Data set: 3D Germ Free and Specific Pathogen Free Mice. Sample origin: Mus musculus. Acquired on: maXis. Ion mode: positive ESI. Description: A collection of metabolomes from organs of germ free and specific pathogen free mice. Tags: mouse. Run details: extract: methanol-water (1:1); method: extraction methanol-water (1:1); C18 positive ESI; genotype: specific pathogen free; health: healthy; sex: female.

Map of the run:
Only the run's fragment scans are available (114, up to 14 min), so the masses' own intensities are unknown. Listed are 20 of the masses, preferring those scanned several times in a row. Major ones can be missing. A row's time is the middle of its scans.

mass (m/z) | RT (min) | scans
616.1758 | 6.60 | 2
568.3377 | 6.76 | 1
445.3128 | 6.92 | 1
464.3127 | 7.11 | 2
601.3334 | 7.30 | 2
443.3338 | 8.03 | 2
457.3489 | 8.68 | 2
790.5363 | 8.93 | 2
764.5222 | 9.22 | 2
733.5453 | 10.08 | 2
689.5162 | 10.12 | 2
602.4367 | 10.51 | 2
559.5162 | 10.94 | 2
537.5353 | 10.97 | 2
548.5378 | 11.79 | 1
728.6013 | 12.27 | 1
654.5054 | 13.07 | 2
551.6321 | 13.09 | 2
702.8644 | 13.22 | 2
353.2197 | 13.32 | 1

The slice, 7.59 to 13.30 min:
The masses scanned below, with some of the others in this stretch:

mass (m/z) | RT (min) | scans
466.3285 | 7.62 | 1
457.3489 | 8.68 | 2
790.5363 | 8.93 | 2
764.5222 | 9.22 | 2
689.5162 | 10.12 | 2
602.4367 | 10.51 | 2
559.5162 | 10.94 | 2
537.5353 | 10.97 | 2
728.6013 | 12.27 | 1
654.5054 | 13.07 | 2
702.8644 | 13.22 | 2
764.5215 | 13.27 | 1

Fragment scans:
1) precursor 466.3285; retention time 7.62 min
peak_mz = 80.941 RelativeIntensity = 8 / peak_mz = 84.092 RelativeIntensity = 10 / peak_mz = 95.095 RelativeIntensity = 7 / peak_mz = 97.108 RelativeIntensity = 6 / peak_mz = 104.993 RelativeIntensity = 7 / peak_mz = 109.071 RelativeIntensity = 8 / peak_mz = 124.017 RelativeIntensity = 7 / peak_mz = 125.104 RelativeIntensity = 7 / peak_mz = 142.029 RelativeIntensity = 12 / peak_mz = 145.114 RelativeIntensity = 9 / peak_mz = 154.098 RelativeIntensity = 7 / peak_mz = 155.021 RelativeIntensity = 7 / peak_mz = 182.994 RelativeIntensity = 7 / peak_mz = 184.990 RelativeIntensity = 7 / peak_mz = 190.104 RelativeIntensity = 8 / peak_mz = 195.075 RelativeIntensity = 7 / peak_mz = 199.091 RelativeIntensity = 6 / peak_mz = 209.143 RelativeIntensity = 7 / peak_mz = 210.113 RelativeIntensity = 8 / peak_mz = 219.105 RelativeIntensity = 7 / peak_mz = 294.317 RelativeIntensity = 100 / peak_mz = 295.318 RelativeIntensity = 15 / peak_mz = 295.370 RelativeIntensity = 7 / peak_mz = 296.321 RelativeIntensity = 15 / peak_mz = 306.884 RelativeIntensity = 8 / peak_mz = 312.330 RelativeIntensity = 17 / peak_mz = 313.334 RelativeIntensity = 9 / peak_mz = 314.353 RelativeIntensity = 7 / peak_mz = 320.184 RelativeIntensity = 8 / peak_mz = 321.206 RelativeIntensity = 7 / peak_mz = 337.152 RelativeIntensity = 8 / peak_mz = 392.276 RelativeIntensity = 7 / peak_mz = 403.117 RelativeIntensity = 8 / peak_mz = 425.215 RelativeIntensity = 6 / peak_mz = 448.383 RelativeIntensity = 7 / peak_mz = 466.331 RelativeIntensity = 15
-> Ion formula C23H49NO6P+; adduct and structure open. (p = 0.94). Class: Glycerophospholipids.
Fragment ions: 210.113: C11H16NO3+ | 294.317: C20H40N+ | 466.331: precursor

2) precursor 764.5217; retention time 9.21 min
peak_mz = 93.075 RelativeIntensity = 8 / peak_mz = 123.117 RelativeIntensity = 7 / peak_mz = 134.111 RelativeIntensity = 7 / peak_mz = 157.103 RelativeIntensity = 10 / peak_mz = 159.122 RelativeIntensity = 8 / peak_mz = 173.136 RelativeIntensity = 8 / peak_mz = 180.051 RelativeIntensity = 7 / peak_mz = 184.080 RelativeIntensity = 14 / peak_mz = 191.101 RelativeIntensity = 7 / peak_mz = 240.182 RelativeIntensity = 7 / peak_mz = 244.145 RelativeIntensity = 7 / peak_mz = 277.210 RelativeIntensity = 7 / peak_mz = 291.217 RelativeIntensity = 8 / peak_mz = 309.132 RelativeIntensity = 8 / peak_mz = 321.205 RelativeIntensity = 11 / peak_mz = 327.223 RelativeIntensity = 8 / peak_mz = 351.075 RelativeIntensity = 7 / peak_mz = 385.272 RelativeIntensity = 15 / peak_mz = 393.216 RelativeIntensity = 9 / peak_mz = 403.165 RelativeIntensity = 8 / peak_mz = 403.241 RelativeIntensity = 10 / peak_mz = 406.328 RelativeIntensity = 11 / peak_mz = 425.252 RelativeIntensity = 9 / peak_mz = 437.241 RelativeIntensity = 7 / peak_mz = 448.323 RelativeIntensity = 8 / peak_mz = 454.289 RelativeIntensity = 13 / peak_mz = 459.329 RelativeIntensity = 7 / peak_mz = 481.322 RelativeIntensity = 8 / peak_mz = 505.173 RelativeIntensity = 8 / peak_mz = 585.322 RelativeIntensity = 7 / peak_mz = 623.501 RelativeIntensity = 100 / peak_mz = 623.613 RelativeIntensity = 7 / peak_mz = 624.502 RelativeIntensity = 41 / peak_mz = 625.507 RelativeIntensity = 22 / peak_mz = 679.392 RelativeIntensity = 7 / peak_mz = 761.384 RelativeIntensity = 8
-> Fragments are those of a phosphatidylethanolamine. Mass fits PE 38:6, C43H74NO8P, as [M+H]+.
Fragment ions: 123.117: C9H15+ | 291.217: C15H31O5+ | 321.205: C19H29O4+ | 393.216: C22H34O4P+ | 403.165: C22H28O5P+

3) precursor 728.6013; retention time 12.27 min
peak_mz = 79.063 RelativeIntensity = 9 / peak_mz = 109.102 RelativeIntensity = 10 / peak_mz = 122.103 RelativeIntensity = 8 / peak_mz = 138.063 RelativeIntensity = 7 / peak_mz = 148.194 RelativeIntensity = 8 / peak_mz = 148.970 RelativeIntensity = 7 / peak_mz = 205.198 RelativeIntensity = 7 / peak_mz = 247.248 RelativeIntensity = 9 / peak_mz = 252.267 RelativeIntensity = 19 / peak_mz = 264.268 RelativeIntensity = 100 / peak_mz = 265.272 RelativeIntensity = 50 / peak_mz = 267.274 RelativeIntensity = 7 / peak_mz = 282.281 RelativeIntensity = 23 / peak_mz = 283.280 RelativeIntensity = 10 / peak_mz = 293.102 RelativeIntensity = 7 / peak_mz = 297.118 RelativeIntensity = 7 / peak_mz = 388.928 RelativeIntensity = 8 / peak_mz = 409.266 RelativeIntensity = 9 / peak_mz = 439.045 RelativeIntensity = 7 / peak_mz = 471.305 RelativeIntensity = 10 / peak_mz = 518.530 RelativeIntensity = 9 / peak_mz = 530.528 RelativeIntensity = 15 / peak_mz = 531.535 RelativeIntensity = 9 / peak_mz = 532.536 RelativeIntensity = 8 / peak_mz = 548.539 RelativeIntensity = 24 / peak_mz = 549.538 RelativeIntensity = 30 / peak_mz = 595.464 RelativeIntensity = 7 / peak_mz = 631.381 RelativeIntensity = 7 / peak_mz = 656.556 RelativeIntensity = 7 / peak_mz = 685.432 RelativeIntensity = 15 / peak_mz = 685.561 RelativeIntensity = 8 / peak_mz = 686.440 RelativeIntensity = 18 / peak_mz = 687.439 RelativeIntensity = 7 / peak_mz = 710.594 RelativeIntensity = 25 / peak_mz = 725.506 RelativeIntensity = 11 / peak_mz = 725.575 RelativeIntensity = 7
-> Lipid: HexCer 18:1;O2/18:0 (C42H81NO8, [M+H]+). Double-bond positions are not determined.
Fragment ions: 109.102: C8H13+ | 252.267: C17H34N+ | 264.268: C18H34N+ | 518.530: C35H68NO+ | 530.528: C36H68NO+ | 548.539: C36H70NO2+ | 549.538: C40H69+ | 685.561: C40H77O8+ (loss of C2H5N) | 710.594: C42H80NO7+ (loss of H2O)

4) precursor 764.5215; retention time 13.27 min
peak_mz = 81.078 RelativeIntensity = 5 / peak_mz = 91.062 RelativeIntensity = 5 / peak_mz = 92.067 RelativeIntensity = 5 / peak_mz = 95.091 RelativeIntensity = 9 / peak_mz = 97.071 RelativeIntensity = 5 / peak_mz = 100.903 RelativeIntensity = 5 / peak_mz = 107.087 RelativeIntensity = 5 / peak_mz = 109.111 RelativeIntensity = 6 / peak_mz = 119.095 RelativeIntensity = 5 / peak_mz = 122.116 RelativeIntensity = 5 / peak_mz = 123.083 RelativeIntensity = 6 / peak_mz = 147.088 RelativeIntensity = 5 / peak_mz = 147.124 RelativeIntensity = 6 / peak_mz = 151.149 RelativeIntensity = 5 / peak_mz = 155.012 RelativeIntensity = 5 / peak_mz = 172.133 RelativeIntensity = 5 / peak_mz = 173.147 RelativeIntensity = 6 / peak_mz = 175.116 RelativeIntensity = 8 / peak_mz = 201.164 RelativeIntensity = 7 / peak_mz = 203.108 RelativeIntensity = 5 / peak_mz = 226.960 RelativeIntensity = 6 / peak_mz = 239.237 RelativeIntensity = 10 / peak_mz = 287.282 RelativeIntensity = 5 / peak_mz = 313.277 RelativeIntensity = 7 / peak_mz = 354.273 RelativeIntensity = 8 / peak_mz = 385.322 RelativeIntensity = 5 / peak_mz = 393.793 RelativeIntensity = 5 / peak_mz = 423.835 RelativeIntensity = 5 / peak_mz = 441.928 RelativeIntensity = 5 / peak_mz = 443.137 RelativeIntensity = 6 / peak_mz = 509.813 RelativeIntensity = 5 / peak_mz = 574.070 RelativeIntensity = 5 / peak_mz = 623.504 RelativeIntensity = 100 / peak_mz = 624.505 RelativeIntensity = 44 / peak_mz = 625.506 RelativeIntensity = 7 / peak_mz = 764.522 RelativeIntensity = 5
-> Level 3: PE 38:6 | C43H74NO8P | [M+H]+.
Fragment ions: 151.149: C11H19+ | 172.133: C9H18NO2+ | 201.164: C15H21+ | 203.108: C13H15O2+ | 239.237: C16H31O+ | 623.504: C41H67O4+ | 764.522: precursor

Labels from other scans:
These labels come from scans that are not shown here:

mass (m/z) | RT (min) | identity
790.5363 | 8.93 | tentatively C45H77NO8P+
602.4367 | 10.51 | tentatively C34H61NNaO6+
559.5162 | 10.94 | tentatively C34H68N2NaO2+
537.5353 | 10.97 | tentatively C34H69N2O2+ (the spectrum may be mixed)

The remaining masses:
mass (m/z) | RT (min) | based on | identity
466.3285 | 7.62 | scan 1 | C23H49NO6P+
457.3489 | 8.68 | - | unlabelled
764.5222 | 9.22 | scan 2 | PE 38:6, C43H74NO8P [M+H]+
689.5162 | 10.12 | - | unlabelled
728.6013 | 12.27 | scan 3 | HexCer 18:1;O2/18:0, C42H81NO8 [M+H]+
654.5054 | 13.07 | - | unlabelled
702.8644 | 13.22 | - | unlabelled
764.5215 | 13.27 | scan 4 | PE 38:6, C43H74NO8P [M+H]+